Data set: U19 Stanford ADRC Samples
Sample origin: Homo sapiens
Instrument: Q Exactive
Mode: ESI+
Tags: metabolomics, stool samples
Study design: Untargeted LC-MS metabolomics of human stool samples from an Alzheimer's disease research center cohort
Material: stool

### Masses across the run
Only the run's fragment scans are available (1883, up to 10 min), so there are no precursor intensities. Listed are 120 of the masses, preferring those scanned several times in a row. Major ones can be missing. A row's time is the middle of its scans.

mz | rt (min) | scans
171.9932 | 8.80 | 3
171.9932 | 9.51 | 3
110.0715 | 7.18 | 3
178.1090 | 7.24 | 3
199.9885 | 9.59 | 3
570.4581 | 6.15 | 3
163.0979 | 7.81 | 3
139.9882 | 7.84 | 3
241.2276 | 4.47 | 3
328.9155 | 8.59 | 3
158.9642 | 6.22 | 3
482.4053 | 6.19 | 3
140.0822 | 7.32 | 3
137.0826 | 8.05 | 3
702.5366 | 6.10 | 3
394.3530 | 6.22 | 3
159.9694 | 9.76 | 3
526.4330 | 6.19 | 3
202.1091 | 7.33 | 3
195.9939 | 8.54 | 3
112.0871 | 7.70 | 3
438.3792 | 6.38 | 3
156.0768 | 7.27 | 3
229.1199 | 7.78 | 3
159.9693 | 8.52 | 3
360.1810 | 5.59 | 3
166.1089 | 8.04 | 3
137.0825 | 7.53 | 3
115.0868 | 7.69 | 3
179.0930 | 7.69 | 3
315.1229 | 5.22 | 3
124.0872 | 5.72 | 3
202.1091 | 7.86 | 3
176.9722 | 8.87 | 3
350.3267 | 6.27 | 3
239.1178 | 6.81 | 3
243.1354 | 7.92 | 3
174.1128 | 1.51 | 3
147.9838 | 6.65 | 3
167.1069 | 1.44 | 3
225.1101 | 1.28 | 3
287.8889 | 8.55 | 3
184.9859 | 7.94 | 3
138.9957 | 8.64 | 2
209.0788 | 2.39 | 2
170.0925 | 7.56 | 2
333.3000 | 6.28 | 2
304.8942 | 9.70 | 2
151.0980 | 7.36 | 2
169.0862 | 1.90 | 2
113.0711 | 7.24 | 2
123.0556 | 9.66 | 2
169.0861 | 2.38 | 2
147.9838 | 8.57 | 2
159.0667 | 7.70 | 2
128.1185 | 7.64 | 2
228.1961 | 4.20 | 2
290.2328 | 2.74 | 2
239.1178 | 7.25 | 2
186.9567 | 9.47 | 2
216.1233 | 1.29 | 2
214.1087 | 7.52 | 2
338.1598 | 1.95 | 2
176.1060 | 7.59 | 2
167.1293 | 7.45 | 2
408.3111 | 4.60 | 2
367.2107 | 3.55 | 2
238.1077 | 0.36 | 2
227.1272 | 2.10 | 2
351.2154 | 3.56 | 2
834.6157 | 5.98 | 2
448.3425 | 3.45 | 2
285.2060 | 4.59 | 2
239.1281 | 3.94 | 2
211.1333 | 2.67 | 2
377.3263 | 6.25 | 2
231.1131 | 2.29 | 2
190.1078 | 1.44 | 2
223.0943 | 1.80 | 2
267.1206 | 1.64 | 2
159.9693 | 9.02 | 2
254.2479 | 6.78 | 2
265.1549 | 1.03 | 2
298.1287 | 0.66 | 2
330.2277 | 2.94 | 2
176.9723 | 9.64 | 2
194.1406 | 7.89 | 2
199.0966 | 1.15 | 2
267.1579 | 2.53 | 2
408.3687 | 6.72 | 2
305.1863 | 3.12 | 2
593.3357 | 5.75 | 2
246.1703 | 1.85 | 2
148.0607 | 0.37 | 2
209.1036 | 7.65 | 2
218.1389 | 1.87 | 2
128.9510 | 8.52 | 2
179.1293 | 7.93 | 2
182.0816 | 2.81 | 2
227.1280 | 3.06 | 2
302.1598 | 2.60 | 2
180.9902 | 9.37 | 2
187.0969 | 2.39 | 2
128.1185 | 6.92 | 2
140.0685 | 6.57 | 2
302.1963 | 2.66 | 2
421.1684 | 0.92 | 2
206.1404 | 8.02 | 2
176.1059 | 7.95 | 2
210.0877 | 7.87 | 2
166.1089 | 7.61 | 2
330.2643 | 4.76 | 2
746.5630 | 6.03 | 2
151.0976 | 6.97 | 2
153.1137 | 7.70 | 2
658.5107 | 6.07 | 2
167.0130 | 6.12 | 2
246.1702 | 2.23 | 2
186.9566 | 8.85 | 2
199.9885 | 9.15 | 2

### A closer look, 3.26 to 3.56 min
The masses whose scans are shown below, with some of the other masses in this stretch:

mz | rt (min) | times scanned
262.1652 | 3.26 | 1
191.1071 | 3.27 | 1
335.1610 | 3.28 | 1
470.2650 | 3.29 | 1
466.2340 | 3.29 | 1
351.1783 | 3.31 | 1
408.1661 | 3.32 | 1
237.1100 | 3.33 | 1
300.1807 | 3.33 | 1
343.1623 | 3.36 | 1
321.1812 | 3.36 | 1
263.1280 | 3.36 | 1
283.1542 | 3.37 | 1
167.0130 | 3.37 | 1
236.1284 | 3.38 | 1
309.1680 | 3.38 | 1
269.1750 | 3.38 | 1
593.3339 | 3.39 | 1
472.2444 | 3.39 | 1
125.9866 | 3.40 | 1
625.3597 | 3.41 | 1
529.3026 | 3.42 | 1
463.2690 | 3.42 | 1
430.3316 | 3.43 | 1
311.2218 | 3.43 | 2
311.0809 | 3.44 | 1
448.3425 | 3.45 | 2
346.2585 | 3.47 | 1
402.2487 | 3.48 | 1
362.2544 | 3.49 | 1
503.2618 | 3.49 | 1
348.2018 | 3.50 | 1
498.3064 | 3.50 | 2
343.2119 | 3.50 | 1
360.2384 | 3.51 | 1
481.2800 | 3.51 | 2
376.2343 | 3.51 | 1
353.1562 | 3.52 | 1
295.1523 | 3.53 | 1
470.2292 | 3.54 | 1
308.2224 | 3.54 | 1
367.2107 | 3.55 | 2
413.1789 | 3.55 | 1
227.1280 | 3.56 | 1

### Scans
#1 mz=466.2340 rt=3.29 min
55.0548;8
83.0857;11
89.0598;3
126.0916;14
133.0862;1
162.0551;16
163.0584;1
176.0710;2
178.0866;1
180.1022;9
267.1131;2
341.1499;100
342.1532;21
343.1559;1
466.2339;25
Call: Ion formula probably C26H32N3O5+.
Peak formulas, by exact mass:
- m/z 466.2339 precursor
- m/z 341.1499 C19H21N2O4+
- m/z 180.1022 C10H14NO2+
- m/z 162.0551 C9H8NO2+
- m/z 126.0916 C7H12NO+
- m/z 83.0857 C6H11+
- m/z 55.0548 C4H7+

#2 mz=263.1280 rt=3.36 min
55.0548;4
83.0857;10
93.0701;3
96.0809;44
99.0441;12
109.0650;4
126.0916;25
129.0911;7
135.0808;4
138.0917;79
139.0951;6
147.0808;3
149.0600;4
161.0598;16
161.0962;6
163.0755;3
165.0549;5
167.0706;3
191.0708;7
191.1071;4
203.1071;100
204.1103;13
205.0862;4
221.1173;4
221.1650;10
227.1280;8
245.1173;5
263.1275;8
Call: Ion formula probably C15H19O4+. Another ion of the same compound would help confirm this. Much of the strong signal is not assigned to this ion.

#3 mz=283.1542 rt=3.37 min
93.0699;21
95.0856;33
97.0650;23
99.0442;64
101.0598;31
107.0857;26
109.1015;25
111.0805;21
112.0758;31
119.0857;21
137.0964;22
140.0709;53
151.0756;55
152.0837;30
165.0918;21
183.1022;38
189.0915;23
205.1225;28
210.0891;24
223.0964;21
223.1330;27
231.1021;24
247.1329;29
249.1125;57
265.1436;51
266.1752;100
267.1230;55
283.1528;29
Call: Ion C15H23O5+, likely [M+H]+ of C15H22O5; structure open.
Peak formulas, by exact mass:
- m/z 283.1528 precursor
- m/z 267.1230 C14H19O5+
- m/z 265.1436 C15H21O4+
- m/z 249.1125 C14H17O4+
- m/z 247.1329 C15H19O3+
- m/z 231.1021 C14H15O3+
- m/z 223.1330 C13H19O3+
- m/z 223.0964 C12H15O4+
- m/z 210.0891 C11H14O4+•
- m/z 205.1225 C13H17O2+
- m/z 189.0915 C12H13O2+
- m/z 183.1022 C10H15O3+
- m/z 165.0918 C10H13O2+
- m/z 152.0837 C9H12O2+•
- m/z 151.0756 C9H11O2+
- m/z 137.0964 C9H13O+
- m/z 119.0857 C9H11+
- m/z 111.0805 C7H11O+
- m/z 109.1015 C8H13+
- m/z 107.0857 C8H11+
- m/z 101.0598 C5H9O2+
- m/z 99.0442 C5H7O2+
- m/z 97.0650 C6H9O+
- m/z 95.0856 C7H11+
- m/z 93.0699 C7H9+

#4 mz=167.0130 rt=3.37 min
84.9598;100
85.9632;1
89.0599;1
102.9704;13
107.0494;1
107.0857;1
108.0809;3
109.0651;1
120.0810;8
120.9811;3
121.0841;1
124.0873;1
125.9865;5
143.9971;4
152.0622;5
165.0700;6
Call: Reads as calcium adduct ion (CaC5H7N2O2+).

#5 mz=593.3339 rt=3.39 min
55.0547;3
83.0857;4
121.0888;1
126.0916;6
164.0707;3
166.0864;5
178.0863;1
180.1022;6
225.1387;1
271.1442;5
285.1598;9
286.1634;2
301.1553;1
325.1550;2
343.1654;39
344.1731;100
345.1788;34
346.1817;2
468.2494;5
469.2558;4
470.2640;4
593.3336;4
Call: Ion C33H45N4O6+, likely [M+H]+ of C33H44N4O6; structure open. Likely class: Tetrapyrroles and derivatives.
Chance of each structure for C33H44N4O6 [M+H]+:
- CCC1=C(C)C(Cc2[nH]c(C=C3N=C(CC4NC(=O)C(C)C4CC)C(C)=C3CCC(=O)O)c(CCC(=O)O)c2C)NC1=O (in silico): 16%
- other: 84%
Peak formulas, by exact mass:
- m/z 593.3336 precursor
- m/z 468.2494 C26H34N3O5+
- m/z 344.1731 C19H24N2O4+•
- m/z 343.1654 C19H23N2O4+
- m/z 285.1598 C17H21N2O2+
- m/z 271.1442 C16H19N2O2+
- m/z 180.1022 C10H14NO2+
- m/z 166.0864 C9H12NO2+
- m/z 126.0916 C7H12NO+
- m/z 83.0857 C6H11+

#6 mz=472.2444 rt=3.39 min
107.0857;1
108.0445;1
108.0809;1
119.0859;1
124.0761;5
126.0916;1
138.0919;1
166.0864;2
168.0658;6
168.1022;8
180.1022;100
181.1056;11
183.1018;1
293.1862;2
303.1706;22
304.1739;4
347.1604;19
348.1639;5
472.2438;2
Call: Ion C25H34N3O6+, likely [M+H]+ of C25H33N3O6; structure open. A better scan would help confirm this.
Peak formulas, by exact mass:
- m/z 472.2438 precursor
- m/z 347.1604 C18H23N2O5+
- m/z 303.1706 C17H23N2O3+
- m/z 180.1022 C10H14NO2+
- m/z 168.1022 C9H14NO2+
- m/z 168.0658 C8H10NO3+
- m/z 124.0761 C7H10NO+

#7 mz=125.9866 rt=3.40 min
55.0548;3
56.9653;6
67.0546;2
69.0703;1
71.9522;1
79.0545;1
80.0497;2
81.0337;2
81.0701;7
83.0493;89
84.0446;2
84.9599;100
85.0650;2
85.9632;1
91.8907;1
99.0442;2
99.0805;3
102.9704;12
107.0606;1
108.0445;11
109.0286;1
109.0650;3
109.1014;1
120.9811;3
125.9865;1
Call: Unknown.

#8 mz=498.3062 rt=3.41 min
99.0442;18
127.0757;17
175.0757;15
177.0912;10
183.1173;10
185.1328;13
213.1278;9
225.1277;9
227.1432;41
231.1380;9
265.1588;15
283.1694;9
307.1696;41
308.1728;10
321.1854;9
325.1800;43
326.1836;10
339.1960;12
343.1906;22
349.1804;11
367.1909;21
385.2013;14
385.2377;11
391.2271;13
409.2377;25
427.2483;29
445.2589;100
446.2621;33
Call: Ion C26H44NO8+, likely [M+NH4]+ of C26H40O8; structure open.
Peak formulas, by exact mass:
- m/z 445.2589 C26H37O6+
- m/z 427.2483 C26H35O5+
- m/z 409.2377 C26H33O4+
- m/z 385.2377 C24H33O4+
- m/z 385.2013 C23H29O5+
- m/z 367.1909 C23H27O4+
- m/z 265.1588 C19H21O+
- m/z 231.1380 C15H19O2+
- m/z 227.1432 C16H19O+
- m/z 225.1277 C16H17O+
- m/z 213.1278 C15H17O+
- m/z 185.1328 C14H17+
- m/z 183.1173 C14H15+
- m/z 177.0912 C11H13O2+
- m/z 175.0757 C11H11O2+
- m/z 127.0757 C7H11O2+
- m/z 99.0442 C5H7O2+

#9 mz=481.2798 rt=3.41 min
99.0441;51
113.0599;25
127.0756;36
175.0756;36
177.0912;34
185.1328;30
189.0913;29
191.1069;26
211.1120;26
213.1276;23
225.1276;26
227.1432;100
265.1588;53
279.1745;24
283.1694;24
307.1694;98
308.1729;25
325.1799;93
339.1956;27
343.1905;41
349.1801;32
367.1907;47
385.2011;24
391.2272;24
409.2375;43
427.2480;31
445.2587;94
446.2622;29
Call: Elutes with scan 8, and the two masses fit one molecule, C26H40O8, as [M+NH4]+ there and [M+H]+ here. The ion is then C26H41O8+.
Peak formulas, by exact mass:
- m/z 445.2587 C26H37O6+
- m/z 427.2480 C26H35O5+
- m/z 409.2375 C26H33O4+
- m/z 391.2272 C26H31O3+
- m/z 385.2011 C23H29O5+
- m/z 367.1907 C23H27O4+
- m/z 349.1801 C23H25O3+
- m/z 227.1432 C16H19O+
- m/z 225.1276 C16H17O+
- m/z 213.1276 C15H17O+
- m/z 211.1120 C15H15O+
- m/z 191.1069 C12H15O2+
- m/z 189.0913 C12H13O2+
- m/z 185.1328 C14H17+
- m/z 177.0912 C11H13O2+
- m/z 175.0756 C11H11O2+
- m/z 127.0756 C7H11O2+
- m/z 113.0599 C6H9O2+
- m/z 99.0441 C5H7O2+

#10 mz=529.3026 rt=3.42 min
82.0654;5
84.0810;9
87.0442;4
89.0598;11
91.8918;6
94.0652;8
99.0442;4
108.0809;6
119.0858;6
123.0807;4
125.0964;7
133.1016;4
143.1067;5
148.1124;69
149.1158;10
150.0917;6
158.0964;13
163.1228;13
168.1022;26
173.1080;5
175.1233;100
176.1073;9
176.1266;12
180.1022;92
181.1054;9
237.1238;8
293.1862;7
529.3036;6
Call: Fragments with one fitting formula: 173.1080 C11H13N2+, 163.1228 C10H15N2+, 158.0964 C11H12N+, 150.0917 C9H12NO+, 148.1124 C10H14N+, 143.1067 C8H15O2+, 125.0964 C8H13O+, 119.0858 C9H11+, 108.0809 C7H10N+, 94.0652 C6H8N+, 89.0598 C4H9O2+, 84.0810 C5H10N+, 82.0654 C5H8N+. Formula candidates: C28H41N4O6+ 0.19.

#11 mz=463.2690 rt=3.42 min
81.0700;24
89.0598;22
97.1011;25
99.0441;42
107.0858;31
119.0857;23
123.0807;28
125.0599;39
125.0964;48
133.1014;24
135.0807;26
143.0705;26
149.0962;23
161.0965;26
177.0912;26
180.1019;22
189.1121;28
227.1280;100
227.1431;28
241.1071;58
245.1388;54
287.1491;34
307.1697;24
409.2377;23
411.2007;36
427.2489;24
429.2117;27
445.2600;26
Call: Ion formula probably C26H39O7+.
Peak formulas, by exact mass:
- m/z 445.2600 C26H37O6+
- m/z 427.2489 C26H35O5+
- m/z 409.2377 C26H33O4+
- m/z 287.1491 C14H23O6+
- m/z 245.1388 C12H21O5+
- m/z 241.1071 C12H17O5+
- m/z 227.1431 C16H19O+
- m/z 227.1280 C12H19O4+
- m/z 189.1121 C9H17O4+
- m/z 177.0912 C11H13O2+
- m/z 161.0965 C11H13O+
- m/z 149.0962 C10H13O+
- m/z 143.0705 C7H11O3+
- m/z 135.0807 C9H11O+
- m/z 133.1014 C10H13+
- m/z 125.0964 C8H13O+
- m/z 125.0599 C7H9O2+
- m/z 123.0807 C8H11O+
- m/z 119.0857 C9H11+
- m/z 107.0858 C8H11+
- m/z 99.0441 C5H7O2+
- m/z 97.1011 C7H13+
- m/z 81.0700 C6H9+

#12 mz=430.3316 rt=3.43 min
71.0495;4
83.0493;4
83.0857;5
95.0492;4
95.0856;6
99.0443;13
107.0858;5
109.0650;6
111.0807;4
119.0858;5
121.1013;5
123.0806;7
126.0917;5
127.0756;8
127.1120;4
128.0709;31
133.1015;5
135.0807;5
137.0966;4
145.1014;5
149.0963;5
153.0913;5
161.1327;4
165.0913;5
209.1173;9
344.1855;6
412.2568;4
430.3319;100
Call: Ion formula C27H44NO3+; adduct and structure open.
Peak formulas, by exact mass:
- m/z 430.3319 precursor
- m/z 209.1173 C12H17O3+
- m/z 165.0913 C10H13O2+
- m/z 161.1327 C12H17+
- m/z 153.0913 C9H13O2+
- m/z 149.0963 C10H13O+
- m/z 145.1014 C11H13+
- m/z 137.0966 C9H13O+
- m/z 135.0807 C9H11O+
- m/z 133.1015 C10H13+
- m/z 128.0709 C6H10NO2+
- m/z 127.1120 C8H15O+
- m/z 127.0756 C7H11O2+
- m/z 126.0917 C7H12NO+
- m/z 123.0806 C8H11O+
- m/z 121.1013 C9H13+
- m/z 119.0858 C9H11+
- m/z 111.0807 C7H11O+
- m/z 109.0650 C7H9O+
- m/z 107.0858 C8H11+
- m/z 99.0443 C5H7O2+
- m/z 95.0856 C7H11+
- m/z 95.0492 C6H7O+
- m/z 83.0857 C6H11+
- m/z 83.0493 C5H7O+
- m/z 71.0495 C4H7O+

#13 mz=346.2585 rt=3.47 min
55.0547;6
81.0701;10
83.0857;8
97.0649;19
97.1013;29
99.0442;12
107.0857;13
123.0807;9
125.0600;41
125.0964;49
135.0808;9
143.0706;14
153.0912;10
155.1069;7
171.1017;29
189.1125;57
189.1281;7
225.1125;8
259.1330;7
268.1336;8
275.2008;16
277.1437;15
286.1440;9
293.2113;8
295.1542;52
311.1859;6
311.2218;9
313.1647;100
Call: Ion formula probably C18H36NO5+.
Peak formulas, by exact mass:
- m/z 311.2218 C18H31O4+
- m/z 293.2113 C18H29O3+
- m/z 275.2008 C18H27O2+
- m/z 189.1281 C13H17O+
- m/z 189.1125 C9H17O4+
- m/z 171.1017 C9H15O3+
- m/z 155.1069 C9H15O2+
- m/z 153.0912 C9H13O2+
- m/z 143.0706 C7H11O3+
- m/z 135.0808 C9H11O+
- m/z 125.0964 C8H13O+
- m/z 125.0600 C7H9O2+
- m/z 123.0807 C8H11O+
- m/z 107.0857 C8H11+
- m/z 99.0442 C5H7O2+
- m/z 97.1013 C7H13+
- m/z 97.0649 C6H9O+
- m/z 83.0857 C6H11+
- m/z 81.0701 C6H9+
- m/z 55.0547 C4H7+

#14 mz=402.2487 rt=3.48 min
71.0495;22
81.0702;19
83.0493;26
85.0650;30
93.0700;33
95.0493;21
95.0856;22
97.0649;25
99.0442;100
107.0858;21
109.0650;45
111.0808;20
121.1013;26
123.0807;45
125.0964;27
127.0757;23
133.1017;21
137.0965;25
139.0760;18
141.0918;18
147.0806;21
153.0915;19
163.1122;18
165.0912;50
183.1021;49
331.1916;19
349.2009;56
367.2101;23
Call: Ion C20H36NO7+, likely [M+NH4]+ of C20H32O7; structure open.
Peak formulas, by exact mass:
- m/z 349.2009 C20H29O5+
- m/z 331.1916 C20H27O4+
- m/z 183.1021 C10H15O3+
- m/z 165.0912 C10H13O2+
- m/z 163.1122 C11H15O+
- m/z 153.0915 C9H13O2+
- m/z 147.0806 C10H11O+
- m/z 141.0918 C8H13O2+
- m/z 139.0760 C8H11O2+
- m/z 137.0965 C9H13O+
- m/z 133.1017 C10H13+
- m/z 127.0757 C7H11O2+
- m/z 125.0964 C8H13O+
- m/z 123.0807 C8H11O+
- m/z 121.1013 C9H13+
- m/z 111.0808 C7H11O+
- m/z 109.0650 C7H9O+
- m/z 107.0858 C8H11+
- m/z 99.0442 C5H7O2+
- m/z 97.0649 C6H9O+
- m/z 95.0856 C7H11+
- m/z 95.0493 C6H7O+
- m/z 93.0700 C7H9+
- m/z 85.0650 C5H9O+
- m/z 83.0493 C5H7O+
- m/z 81.0702 C6H9+
- m/z 71.0495 C4H7O+

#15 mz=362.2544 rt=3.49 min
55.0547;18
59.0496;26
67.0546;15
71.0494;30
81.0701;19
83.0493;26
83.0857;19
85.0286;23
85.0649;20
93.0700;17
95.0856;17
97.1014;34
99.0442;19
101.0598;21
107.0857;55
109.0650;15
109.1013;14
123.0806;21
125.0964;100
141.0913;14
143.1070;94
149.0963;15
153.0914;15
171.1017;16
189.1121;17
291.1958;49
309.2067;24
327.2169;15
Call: Ion C18H36NO6+, likely [M+NH4]+ of C18H32O6; structure open.
Peak formulas, by exact mass:
- m/z 327.2169 C18H31O5+
- m/z 309.2067 C18H29O4+
- m/z 291.1958 C18H27O3+
- m/z 189.1121 C9H17O4+
- m/z 171.1017 C9H15O3+
- m/z 153.0914 C9H13O2+
- m/z 149.0963 C10H13O+
- m/z 143.1070 C8H15O2+
- m/z 141.0913 C8H13O2+
- m/z 125.0964 C8H13O+
- m/z 123.0806 C8H11O+
- m/z 109.1013 C8H13+
- m/z 109.0650 C7H9O+
- m/z 107.0857 C8H11+
- m/z 101.0598 C5H9O2+
- m/z 99.0442 C5H7O2+
- m/z 97.1014 C7H13+
- m/z 95.0856 C7H11+
- m/z 93.0700 C7H9+
- m/z 85.0649 C5H9O+
- m/z 85.0286 C4H5O2+
- m/z 83.0857 C6H11+
- m/z 83.0493 C5H7O+
- m/z 81.0701 C6H9+
- m/z 71.0494 C4H7O+
- m/z 67.0546 C5H7+
- m/z 59.0496 C3H7O+
- m/z 55.0547 C4H7+

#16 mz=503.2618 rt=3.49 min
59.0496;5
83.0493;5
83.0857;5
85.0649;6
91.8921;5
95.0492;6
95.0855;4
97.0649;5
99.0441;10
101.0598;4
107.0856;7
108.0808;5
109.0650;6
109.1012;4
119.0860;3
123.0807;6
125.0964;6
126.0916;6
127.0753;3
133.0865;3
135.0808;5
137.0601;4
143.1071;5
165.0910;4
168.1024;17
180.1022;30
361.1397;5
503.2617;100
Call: Comes out with scan 8, and together they fit one molecule, C26H40O8, as [M+NH4]+ there and [M+Na]+ here. The ion is then C26H40NaO8+.
Peak formulas, by exact mass:
- m/z 503.2617 precursor
- m/z 165.0910 C10H13O2+
- m/z 143.1071 C8H15O2+
- m/z 137.0601 C8H9O2+
- m/z 135.0808 C9H11O+
- m/z 133.0865 C6H13O3+
- m/z 127.0753 C7H11O2+
- m/z 125.0964 C8H13O+
- m/z 123.0807 C8H11O+
- m/z 119.0860 C9H11+
- m/z 109.1012 C8H13+
- m/z 109.0650 C7H9O+
- m/z 107.0856 C8H11+
- m/z 101.0598 C5H9O2+
- m/z 99.0441 C5H7O2+
- m/z 97.0649 C6H9O+
- m/z 95.0855 C7H11+
- m/z 95.0492 C6H7O+
- m/z 85.0649 C5H9O+
- m/z 83.0857 C6H11+
- m/z 83.0493 C5H7O+
- m/z 59.0496 C3H7O+

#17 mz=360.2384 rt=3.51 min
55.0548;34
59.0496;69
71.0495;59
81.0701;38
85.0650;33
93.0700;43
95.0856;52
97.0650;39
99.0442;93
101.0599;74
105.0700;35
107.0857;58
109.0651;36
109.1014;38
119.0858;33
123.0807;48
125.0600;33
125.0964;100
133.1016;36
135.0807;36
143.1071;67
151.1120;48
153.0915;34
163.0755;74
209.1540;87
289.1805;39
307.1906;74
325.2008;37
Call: Ion formula C18H34NO6+; adduct and structure open.
Peak formulas, by exact mass:
- m/z 325.2008 C18H29O5+
- m/z 307.1906 C18H27O4+
- m/z 289.1805 C18H25O3+
- m/z 209.1540 C13H21O2+
- m/z 163.0755 C10H11O2+
- m/z 153.0915 C9H13O2+
- m/z 151.1120 C10H15O+
- m/z 143.1071 C8H15O2+
- m/z 135.0807 C9H11O+
- m/z 133.1016 C10H13+
- m/z 125.0964 C8H13O+
- m/z 125.0600 C7H9O2+
- m/z 123.0807 C8H11O+
- m/z 119.0858 C9H11+
- m/z 109.1014 C8H13+
- m/z 109.0651 C7H9O+
- m/z 107.0857 C8H11+
- m/z 105.0700 C8H9+
- m/z 101.0599 C5H9O2+
- m/z 99.0442 C5H7O2+
- m/z 97.0650 C6H9O+
- m/z 95.0856 C7H11+
- m/z 93.0700 C7H9+
- m/z 85.0650 C5H9O+
- m/z 81.0701 C6H9+
- m/z 71.0495 C4H7O+
- m/z 59.0496 C3H7O+
- m/z 55.0548 C4H7+

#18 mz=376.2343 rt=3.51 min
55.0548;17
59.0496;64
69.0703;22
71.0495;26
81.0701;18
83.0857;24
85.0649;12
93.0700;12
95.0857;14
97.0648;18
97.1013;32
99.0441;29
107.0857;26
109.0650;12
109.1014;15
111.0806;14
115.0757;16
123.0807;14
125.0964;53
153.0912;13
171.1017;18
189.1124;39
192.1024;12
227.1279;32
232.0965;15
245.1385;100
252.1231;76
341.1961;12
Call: Ion C18H34NO7+, likely [M+NH4]+ of C18H30O7; structure open.
Peak formulas, by exact mass:
- m/z 341.1961 C18H29O6+
- m/z 245.1385 C12H21O5+
- m/z 227.1279 C12H19O4+
- m/z 192.1024 C11H14NO2+
- m/z 189.1124 C9H17O4+
- m/z 171.1017 C9H15O3+
- m/z 153.0912 C9H13O2+
- m/z 125.0964 C8H13O+
- m/z 123.0807 C8H11O+
- m/z 115.0757 C6H11O2+
- m/z 111.0806 C7H11O+
- m/z 109.1014 C8H13+
- m/z 109.0650 C7H9O+
- m/z 107.0857 C8H11+
- m/z 99.0441 C5H7O2+
- m/z 97.1013 C7H13+
- m/z 97.0648 C6H9O+
- m/z 95.0857 C7H11+
- m/z 93.0700 C7H9+
- m/z 85.0649 C5H9O+
- m/z 83.0857 C6H11+
- m/z 81.0701 C6H9+
- m/z 71.0495 C4H7O+
- m/z 69.0703 C5H9+
- m/z 59.0496 C3H7O+
- m/z 55.0548 C4H7+

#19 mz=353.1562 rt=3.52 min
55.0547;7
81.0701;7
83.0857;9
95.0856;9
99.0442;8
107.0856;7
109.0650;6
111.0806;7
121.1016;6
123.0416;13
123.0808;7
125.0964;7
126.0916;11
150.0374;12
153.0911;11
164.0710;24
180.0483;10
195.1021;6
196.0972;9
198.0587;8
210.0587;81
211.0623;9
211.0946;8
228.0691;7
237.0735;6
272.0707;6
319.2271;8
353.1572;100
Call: Ion formula probably C16H26NaO7+. Another ion of the same compound would help confirm this.

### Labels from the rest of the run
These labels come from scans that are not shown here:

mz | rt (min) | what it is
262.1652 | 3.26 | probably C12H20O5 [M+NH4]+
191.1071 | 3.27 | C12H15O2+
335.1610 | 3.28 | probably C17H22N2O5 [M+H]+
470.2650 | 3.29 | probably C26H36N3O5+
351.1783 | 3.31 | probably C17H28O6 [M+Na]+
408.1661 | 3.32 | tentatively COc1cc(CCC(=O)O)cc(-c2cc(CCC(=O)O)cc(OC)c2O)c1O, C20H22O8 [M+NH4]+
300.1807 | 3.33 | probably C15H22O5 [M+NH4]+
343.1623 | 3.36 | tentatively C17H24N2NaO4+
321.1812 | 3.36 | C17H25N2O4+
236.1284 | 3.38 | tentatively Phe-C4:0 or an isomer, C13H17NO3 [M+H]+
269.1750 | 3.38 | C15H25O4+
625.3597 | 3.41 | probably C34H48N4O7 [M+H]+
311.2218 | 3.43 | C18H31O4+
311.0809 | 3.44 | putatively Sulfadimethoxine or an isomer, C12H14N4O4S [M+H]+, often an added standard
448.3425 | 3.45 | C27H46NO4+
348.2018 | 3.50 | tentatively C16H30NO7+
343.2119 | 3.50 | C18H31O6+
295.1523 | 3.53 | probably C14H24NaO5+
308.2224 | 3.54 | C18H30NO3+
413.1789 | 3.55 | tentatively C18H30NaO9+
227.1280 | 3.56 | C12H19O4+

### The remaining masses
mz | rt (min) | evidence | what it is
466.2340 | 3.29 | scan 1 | tentatively C26H32N3O5+
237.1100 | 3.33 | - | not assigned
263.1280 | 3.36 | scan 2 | tentatively C15H19O4+ (the spectrum may be mixed)
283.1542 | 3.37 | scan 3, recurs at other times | probably C15H22O5 [M+H]+ (perhaps background, or a peak's tail)
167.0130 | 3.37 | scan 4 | probably a calcium adduct ion
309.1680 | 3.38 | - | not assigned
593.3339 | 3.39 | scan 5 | probably C33H44N4O6 [M+H]+
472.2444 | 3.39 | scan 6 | probably C25H33N3O6 [M+H]+
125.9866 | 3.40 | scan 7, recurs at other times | not assigned (perhaps background, or a peak's tail)
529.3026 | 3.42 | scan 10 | not assigned
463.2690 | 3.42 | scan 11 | tentatively C26H39O7+
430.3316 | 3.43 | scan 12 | C27H44NO3+
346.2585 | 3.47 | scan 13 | tentatively C18H36NO5+
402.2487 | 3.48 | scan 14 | probably C20H32O7 [M+NH4]+
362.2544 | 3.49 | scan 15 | probably C18H32O6 [M+NH4]+
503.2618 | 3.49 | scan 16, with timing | probably [M+Na]+ of the molecule that gives 498.3064 (C26H40O8)
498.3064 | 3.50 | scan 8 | probably C26H40O8 [M+NH4]+
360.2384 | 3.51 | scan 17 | C18H34NO6+
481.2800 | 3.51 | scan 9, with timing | probably [M+H]+ of the molecule that gives 498.3064 (C26H40O8)
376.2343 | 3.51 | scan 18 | probably C18H30O7 [M+NH4]+
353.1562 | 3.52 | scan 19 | tentatively C16H26NaO7+
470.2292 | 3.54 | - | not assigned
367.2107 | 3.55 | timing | probably [M+Na]+ of the molecule that gives 362.2544 (C18H32O6)

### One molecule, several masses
- At 3.49 min, 2 masses probably come from one molecule, C18H32O6: 362.2544 [M+NH4]+ and 367.2107 [M+Na]+.
- At 3.50 min, 3 masses probably come from one molecule, C26H40O8: 498.3064 [M+NH4]+, 481.2800 [M+H]+ and 503.2618 [M+Na]+.